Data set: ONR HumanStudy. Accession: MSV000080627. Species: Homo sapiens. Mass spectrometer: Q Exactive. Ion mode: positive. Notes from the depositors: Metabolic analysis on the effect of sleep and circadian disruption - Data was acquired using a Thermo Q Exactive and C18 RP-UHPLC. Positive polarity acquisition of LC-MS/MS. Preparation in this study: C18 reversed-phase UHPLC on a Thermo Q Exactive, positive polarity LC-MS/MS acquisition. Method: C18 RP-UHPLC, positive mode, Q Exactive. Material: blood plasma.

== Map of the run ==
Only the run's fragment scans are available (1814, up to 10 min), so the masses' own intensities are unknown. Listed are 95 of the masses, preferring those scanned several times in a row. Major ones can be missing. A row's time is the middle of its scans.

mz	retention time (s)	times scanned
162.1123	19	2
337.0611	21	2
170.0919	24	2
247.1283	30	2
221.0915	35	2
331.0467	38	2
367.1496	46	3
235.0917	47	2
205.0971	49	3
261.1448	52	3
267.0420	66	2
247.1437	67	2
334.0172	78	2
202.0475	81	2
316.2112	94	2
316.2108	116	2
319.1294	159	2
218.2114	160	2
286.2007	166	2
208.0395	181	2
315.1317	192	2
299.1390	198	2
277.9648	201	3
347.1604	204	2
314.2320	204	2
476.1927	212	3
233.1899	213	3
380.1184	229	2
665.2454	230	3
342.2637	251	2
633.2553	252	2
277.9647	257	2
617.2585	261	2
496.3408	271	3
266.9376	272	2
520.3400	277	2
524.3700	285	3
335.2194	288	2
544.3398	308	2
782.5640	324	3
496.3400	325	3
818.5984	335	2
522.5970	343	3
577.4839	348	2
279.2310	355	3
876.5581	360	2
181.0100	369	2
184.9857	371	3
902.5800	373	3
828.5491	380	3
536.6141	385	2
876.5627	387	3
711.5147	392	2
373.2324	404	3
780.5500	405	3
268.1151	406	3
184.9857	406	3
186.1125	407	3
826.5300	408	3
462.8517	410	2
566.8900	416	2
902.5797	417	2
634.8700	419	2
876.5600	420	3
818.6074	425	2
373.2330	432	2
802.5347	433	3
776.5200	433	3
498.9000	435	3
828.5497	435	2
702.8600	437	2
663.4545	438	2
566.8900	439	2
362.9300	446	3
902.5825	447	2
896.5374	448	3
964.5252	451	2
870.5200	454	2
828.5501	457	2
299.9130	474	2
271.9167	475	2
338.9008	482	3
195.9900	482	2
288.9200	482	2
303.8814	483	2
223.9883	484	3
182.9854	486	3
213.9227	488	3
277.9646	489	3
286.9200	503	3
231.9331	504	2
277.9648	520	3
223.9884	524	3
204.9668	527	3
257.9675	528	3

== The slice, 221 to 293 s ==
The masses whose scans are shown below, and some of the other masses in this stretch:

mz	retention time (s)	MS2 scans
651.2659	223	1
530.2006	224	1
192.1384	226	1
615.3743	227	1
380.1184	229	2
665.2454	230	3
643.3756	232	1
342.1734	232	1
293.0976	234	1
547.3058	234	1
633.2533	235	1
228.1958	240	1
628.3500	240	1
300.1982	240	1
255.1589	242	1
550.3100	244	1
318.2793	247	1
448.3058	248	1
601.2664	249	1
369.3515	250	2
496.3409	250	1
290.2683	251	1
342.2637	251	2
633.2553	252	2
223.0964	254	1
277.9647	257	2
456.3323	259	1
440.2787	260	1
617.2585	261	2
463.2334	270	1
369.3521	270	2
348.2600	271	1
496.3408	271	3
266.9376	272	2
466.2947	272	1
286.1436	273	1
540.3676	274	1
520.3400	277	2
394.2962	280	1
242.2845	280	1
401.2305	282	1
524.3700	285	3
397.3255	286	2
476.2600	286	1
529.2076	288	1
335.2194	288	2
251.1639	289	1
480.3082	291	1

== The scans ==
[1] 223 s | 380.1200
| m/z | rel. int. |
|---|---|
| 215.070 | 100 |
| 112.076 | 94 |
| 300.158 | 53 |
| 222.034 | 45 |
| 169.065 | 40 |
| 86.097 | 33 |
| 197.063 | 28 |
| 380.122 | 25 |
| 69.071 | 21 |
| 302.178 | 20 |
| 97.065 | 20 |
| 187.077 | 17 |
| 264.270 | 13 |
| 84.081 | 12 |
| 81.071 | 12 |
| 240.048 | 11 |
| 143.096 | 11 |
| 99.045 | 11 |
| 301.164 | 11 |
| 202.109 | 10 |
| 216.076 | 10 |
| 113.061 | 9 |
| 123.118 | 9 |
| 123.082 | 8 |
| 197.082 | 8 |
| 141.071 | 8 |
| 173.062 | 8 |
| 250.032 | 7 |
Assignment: By mass alone: 123.118 C9H15+, 113.061 C6H9O2+, 99.045 C5H7O2+, 97.065 C6H9O+, 86.097 C5H12N+, 84.081 C5H10N+, 81.071 C6H9+, 69.071 C5H9+.

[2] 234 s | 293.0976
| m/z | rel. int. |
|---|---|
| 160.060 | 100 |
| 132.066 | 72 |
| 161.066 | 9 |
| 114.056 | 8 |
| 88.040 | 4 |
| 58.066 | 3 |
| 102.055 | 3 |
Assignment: C10H16N2O8, seen as [M+H]+. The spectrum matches EDTA, O=C(O)CN(CCN(CC(=O)O)CC(=O)O)CC(=O)O (MSI level 2). Class: Organic acids and derivatives / Carboxylic acids and derivatives.
Peak formulas, by exact mass:
- 160.060 C6H10NO4+
- 132.066 C5H10NO3+
- 114.056 C5H8NO2+
- 102.055 C4H8NO2+
- 88.040 C3H6NO2+

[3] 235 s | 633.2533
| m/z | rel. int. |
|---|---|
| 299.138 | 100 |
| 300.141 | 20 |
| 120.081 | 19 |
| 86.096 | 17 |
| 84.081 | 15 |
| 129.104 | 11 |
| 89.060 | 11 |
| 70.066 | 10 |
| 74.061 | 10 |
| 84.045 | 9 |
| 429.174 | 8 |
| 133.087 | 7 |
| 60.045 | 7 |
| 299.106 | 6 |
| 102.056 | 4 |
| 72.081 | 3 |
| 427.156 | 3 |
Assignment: Best formula C35H30F2N8O2 as [M+H]+; not identified further.
Peak formulas, by exact mass:
- 86.096 C5H12N+
- 84.081 C5H10N+
- 84.045 C4H6NO+
- 74.061 C3H8NO+
- 70.066 C4H8N+
- 60.045 C2H6NO+

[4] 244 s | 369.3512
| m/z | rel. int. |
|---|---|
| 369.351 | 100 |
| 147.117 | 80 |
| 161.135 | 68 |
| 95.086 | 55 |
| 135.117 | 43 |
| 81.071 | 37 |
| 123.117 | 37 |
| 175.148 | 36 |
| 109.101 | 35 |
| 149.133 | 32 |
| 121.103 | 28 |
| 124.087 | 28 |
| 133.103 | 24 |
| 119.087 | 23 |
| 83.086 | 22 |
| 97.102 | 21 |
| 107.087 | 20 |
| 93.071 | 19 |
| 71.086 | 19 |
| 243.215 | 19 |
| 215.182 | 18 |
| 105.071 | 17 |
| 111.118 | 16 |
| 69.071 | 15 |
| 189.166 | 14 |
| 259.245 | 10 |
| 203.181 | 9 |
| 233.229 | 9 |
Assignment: Ion formula C27H45+; adduct and structure open. (p = 1.00). Class: Steroids and steroid derivatives.
Peak formulas, by exact mass:
- 369.351 C27H45+ precursor
- 175.148 C13H19+
- 149.133 C11H17+
- 147.117 C11H15+
- 135.117 C10H15+
- 123.117 C9H15+
- 109.101 C8H13+
- 105.071 C8H9+
- 95.086 C7H11+
- 93.071 C7H9+
- 83.086 C6H11+
- 81.071 C6H9+
- 71.086 C5H11+
- 69.071 C5H9+
Possible structures (probability):
- Cholestan-3-One, CC(C)CCCC(C)C1CCC2C3CCC4CC(=O)CCC4(C)C3CCC12C as [M+H-H2O]+, p=0.18
- 5-beta-cholestan-3-beta,6-beta-diol, CC(C)CCCC(C)C1CCC2C3CC(O)C4CC(O)CCC4(C)C3CCC12C as [M+H-2H2O]+, p=0.07
- 5beta-cholestane-3alpha,7alpha-diol, CC(C)CCCC(C)C1CCC2C3C(O)CC4CC(O)CCC4(C)C3CCC12C as [M+H-2H2O]+, p=0.06
- 5alpha-Hydroxycholesterol, CC(C)CCCC(C)C1CCC2C3CCC4(O)CC(O)CCC4(C)C3CCC12C as [M+H-2H2O]+, p=0.06
- CC(C)CCCC(C)C1CCC2C3CCC4CC(O)CC(O)C4(C)C3CCC12C as [M+H-2H2O]+, p=0.05
- other, p=0.58

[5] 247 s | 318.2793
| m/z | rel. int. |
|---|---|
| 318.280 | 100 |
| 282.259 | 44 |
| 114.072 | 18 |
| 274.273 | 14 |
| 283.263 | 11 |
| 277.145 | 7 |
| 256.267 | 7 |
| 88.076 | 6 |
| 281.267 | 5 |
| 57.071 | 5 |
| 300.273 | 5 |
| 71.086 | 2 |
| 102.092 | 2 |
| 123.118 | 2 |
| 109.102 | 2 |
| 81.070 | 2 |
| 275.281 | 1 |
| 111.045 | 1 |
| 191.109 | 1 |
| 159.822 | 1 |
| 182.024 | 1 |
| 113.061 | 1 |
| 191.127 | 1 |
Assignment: Ion formula probably C21H36NO+. The call may need more than this one scan.

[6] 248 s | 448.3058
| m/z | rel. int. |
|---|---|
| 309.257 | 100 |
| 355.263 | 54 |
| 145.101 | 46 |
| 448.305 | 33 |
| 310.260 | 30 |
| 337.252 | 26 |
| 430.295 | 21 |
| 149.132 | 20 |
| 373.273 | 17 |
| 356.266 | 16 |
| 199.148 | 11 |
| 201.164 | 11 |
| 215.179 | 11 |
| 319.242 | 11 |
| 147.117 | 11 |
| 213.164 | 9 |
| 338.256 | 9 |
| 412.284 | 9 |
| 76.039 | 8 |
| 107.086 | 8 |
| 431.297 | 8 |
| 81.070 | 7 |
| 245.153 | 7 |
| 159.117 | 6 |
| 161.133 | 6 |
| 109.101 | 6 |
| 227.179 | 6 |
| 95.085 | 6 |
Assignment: Ion formula C26H42NO5+; adduct and structure open. (p = 1.00). Class: Steroids and steroid derivatives.
Peak formulas, by exact mass:
- 448.305 C26H42NO5+ precursor
- 430.295 C26H40NO4+
- 412.284 C26H38NO3+
- 373.273 C24H37O3+
- 355.263 C24H35O2+
- 337.252 C24H33O+
- 319.242 C24H31+
- 309.257 C23H33+
- 245.153 C16H21O2+
- 227.179 C17H23+
- 215.179 C16H23+
- 213.164 C16H21+
- 201.164 C15H21+
- 199.148 C15H19+
- 161.133 C12H17+
- 159.117 C12H15+
- 149.132 C11H17+
- 147.117 C11H15+
- 145.101 C11H13+
- 109.101 C8H13+
- 107.086 C8H11+
- 95.085 C7H11+
- 81.070 C6H9+
- 76.039 C2H6NO2+

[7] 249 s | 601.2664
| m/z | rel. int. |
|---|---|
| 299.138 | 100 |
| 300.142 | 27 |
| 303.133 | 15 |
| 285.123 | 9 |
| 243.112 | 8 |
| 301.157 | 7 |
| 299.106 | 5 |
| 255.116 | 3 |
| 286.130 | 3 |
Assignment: Ion formula C33H37N4O7+; adduct and structure open. (p = 0.95). Class: Tetrapyrroles and derivatives.
Peak formulas, by exact mass:
- 303.133 C16H19N2O4+
- 299.138 C17H19N2O3+
- 299.106 C21H15O2+
- 285.123 C16H17N2O3+
- 243.112 C14H15N2O2+

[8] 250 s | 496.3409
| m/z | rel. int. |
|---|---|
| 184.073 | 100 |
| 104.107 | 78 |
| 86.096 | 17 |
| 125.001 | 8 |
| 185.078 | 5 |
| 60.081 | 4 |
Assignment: lysophosphatidylcholine; LPC 16:0; C24H50NO7P; [M+H]+.
Peak formulas, by exact mass:
- 184.073 C5H15NO4P+
- 125.001 C2H6O4P+
- 104.107 C5H14NO+
- 86.096 C5H12N+
- 60.081 C3H10N+

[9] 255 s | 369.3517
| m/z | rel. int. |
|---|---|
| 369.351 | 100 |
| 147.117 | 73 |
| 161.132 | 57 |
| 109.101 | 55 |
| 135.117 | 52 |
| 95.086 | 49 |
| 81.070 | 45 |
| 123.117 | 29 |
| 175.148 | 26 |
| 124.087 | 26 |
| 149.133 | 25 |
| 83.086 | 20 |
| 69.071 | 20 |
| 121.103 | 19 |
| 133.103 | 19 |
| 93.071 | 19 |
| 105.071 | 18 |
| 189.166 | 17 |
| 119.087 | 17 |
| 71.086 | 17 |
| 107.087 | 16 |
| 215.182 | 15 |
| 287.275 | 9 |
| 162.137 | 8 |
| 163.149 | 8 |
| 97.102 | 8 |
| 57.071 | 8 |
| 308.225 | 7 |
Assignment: Ion formula C27H45+; adduct and structure open. (p = 1.00). Class: Steroids and steroid derivatives.
Peak formulas, by exact mass:
- 369.351 C27H45+ precursor
- 287.275 C21H35+
- 175.148 C13H19+
- 161.132 C12H17+
- 149.133 C11H17+
- 147.117 C11H15+
- 135.117 C10H15+
- 123.117 C9H15+
- 109.101 C8H13+
- 105.071 C8H9+
- 97.102 C7H13+
- 95.086 C7H11+
- 93.071 C7H9+
- 83.086 C6H11+
- 81.070 C6H9+
- 71.086 C5H11+
- 69.071 C5H9+
- 57.071 C4H9+

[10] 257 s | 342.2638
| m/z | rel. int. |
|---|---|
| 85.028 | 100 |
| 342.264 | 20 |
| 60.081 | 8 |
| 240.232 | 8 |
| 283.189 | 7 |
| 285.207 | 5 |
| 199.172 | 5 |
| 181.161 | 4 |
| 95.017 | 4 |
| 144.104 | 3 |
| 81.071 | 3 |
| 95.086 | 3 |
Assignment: Lipid: CAR 12:1 (C19H35NO4, [M+H]+).
Peak formulas, by exact mass:
- 342.264 C19H36NO4+ precursor
- 285.207 C16H29O4+
- 283.189 C16H27O4+
- 240.232 C15H30NO+
- 85.028 C4H5O2+
- 60.081 C3H10N+

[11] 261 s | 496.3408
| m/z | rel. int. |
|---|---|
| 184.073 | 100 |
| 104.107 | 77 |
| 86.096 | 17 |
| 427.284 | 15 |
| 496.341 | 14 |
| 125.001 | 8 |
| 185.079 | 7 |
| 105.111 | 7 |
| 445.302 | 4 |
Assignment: Level 3: LPC 16:0 | C24H50NO7P | [M+H]+.
Peak formulas, by exact mass:
- 496.341 C24H51NO7P+ precursor
- 184.073 C5H15NO4P+
- 104.107 C5H14NO+
- 86.096 C5H12N+

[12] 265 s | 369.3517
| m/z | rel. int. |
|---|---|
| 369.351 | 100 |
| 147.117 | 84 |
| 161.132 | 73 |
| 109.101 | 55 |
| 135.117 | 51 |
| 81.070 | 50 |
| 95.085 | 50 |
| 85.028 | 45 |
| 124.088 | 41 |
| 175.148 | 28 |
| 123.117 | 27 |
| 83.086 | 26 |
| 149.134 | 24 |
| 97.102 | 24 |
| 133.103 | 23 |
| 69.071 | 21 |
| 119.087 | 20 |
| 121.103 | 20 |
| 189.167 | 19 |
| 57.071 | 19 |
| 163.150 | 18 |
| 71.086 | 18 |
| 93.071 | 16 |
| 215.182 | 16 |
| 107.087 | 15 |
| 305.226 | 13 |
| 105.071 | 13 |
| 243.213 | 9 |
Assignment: Ion formula C27H45+; adduct and structure open. (p = 1.00). Class: Steroids and steroid derivatives.
Peak formulas, by exact mass:
- 369.351 C27H45+ precursor
- 175.148 C13H19+
- 161.132 C12H17+
- 147.117 C11H15+
- 135.117 C10H15+
- 123.117 C9H15+
- 109.101 C8H13+
- 105.071 C8H9+
- 97.102 C7H13+
- 95.085 C7H11+
- 93.071 C7H9+
- 83.086 C6H11+
- 81.070 C6H9+
- 71.086 C5H11+
- 69.071 C5H9+
- 57.071 C4H9+

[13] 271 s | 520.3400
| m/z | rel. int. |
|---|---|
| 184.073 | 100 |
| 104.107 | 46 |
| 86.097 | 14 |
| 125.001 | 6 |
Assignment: lysophosphatidylcholine; LPC 18:2; C26H50NO7P; [M+H]+.
Peak formulas, by exact mass:
- 184.073 C5H15NO4P+
- 104.107 C5H14NO+
- 86.097 C5H12N+

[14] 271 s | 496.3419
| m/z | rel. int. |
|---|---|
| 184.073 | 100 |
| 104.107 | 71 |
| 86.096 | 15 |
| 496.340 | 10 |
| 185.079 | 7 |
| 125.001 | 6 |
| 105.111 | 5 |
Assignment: lysophosphatidylcholine; LPC 16:0; C24H50NO7P; [M+H]+.
Peak formulas, by exact mass:
- 496.340 C24H51NO7P+ precursor
- 184.073 C5H15NO4P+
- 104.107 C5H14NO+
- 86.096 C5H12N+

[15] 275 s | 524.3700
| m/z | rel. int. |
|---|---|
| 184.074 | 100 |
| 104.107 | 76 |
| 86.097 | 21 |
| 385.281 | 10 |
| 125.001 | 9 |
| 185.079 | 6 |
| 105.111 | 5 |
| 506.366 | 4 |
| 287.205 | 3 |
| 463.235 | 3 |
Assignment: [M+H]+ of LPC 18:0, C26H54NO7P (rule-based lipid annotation). Branching and the place of the chain on the backbone are not determined.
Peak formulas, by exact mass:
- 184.074 C5H15NO4P+
- 125.001 C2H6O4P+
- 104.107 C5H14NO+
- 86.097 C5H12N+

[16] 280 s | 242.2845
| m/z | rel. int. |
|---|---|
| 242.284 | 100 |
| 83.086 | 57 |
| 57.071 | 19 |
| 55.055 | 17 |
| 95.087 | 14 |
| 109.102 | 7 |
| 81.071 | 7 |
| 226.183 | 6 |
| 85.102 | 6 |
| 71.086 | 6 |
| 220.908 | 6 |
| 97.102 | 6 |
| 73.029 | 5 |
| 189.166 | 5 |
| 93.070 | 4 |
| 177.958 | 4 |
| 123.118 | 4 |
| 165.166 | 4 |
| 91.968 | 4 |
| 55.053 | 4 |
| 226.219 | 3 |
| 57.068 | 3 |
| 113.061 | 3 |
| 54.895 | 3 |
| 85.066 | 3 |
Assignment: Ion formula C16H36N+; adduct and structure open. (p = 0.99).
Peak formulas, by exact mass:
- 242.284 C16H36N+ precursor
- 97.102 C7H13+
- 85.102 C6H13+
- 83.086 C6H11+
- 71.086 C5H11+
- 57.071 C4H9+
- 55.055 C4H7+

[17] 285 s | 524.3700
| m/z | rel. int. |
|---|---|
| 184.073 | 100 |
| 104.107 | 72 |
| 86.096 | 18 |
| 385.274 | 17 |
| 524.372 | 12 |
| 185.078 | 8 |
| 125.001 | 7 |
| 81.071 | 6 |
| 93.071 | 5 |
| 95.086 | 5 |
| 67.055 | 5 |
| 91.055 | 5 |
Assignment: Lipid: LPC 18:0 (C26H54NO7P, [M+H]+).
Peak formulas, by exact mass:
- 524.372 C26H55NO7P+ precursor
- 184.073 C5H15NO4P+
- 104.107 C5H14NO+
- 95.086 C7H11+
- 93.071 C7H9+
- 91.055 C7H7+
- 86.096 C5H12N+
- 81.071 C6H9+
- 67.055 C5H7+

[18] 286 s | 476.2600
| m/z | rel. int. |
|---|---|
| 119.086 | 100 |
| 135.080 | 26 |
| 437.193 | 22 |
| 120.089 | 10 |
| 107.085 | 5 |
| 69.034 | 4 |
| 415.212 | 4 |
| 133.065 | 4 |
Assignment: By mass alone: 119.086 C9H11+, 107.085 C8H11+.

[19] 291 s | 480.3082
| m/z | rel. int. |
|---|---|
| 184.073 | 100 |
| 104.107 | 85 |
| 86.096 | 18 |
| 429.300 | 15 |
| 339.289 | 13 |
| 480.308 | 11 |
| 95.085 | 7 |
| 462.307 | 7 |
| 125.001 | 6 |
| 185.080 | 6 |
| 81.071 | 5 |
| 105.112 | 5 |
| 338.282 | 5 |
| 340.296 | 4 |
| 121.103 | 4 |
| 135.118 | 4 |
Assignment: Ion formula C23H47NO7P+; adduct and structure open. (p = 1.00). Class: Glycerophospholipids.
Peak formulas, by exact mass:
- 480.308 C23H47NO7P+ precursor
- 339.289 C21H39O3+
- 338.282 C17H41NO3P+
- 185.080 C9H13O4+
- 184.073 C5H15NO4P+
- 104.107 C5H14NO+
- 95.085 C7H11+
- 86.096 C5H12N+
- 81.071 C6H9+

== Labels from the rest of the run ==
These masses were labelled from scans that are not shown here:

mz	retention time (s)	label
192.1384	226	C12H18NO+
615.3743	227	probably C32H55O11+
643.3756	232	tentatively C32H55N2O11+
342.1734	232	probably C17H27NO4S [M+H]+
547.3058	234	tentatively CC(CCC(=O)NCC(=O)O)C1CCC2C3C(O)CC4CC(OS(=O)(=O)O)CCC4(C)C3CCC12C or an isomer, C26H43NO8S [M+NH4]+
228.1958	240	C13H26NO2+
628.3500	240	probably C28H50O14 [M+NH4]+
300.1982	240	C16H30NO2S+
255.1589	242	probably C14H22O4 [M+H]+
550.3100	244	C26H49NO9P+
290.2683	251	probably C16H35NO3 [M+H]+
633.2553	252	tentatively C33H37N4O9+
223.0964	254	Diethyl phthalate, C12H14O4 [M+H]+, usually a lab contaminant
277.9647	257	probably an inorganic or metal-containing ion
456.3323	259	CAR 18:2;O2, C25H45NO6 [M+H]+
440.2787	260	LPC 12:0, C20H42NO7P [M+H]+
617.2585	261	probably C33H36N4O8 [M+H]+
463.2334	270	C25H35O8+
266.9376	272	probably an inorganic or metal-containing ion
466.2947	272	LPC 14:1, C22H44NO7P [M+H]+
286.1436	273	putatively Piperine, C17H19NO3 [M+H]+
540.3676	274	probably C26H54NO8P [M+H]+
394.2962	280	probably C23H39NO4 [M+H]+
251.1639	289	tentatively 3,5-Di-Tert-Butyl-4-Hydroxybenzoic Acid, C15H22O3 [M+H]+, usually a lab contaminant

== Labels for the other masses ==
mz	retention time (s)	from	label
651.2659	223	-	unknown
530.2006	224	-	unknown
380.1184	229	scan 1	unknown
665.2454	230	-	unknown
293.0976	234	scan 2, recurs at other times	putatively EDTA, C10H16N2O8 [M+H]+, usually a lab contaminant (perhaps background, or a peak's tail)
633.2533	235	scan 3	probably C35H30F2N8O2 [M+H]+
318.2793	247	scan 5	tentatively C21H36NO+
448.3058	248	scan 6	C26H42NO5+
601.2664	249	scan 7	C33H37N4O7+
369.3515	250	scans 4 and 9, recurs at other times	C27H45+ (perhaps background, or a peak's tail)
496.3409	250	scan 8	LPC 16:0, C24H50NO7P [M+H]+
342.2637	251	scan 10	CAR 12:1, C19H35NO4 [M+H]+
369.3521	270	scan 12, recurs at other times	C27H45+ (perhaps background, or a peak's tail)
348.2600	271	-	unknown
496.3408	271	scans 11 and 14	LPC 16:0, C24H50NO7P [M+H]+
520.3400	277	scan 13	LPC 18:2, C26H50NO7P [M+H]+
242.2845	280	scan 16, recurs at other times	C16H36N+ (perhaps background, or a peak's tail)
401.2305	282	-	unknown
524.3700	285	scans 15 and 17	LPC 18:0, C26H54NO7P [M+H]+
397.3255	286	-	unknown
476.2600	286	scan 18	unknown
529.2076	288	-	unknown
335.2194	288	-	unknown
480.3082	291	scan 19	C23H47NO7P+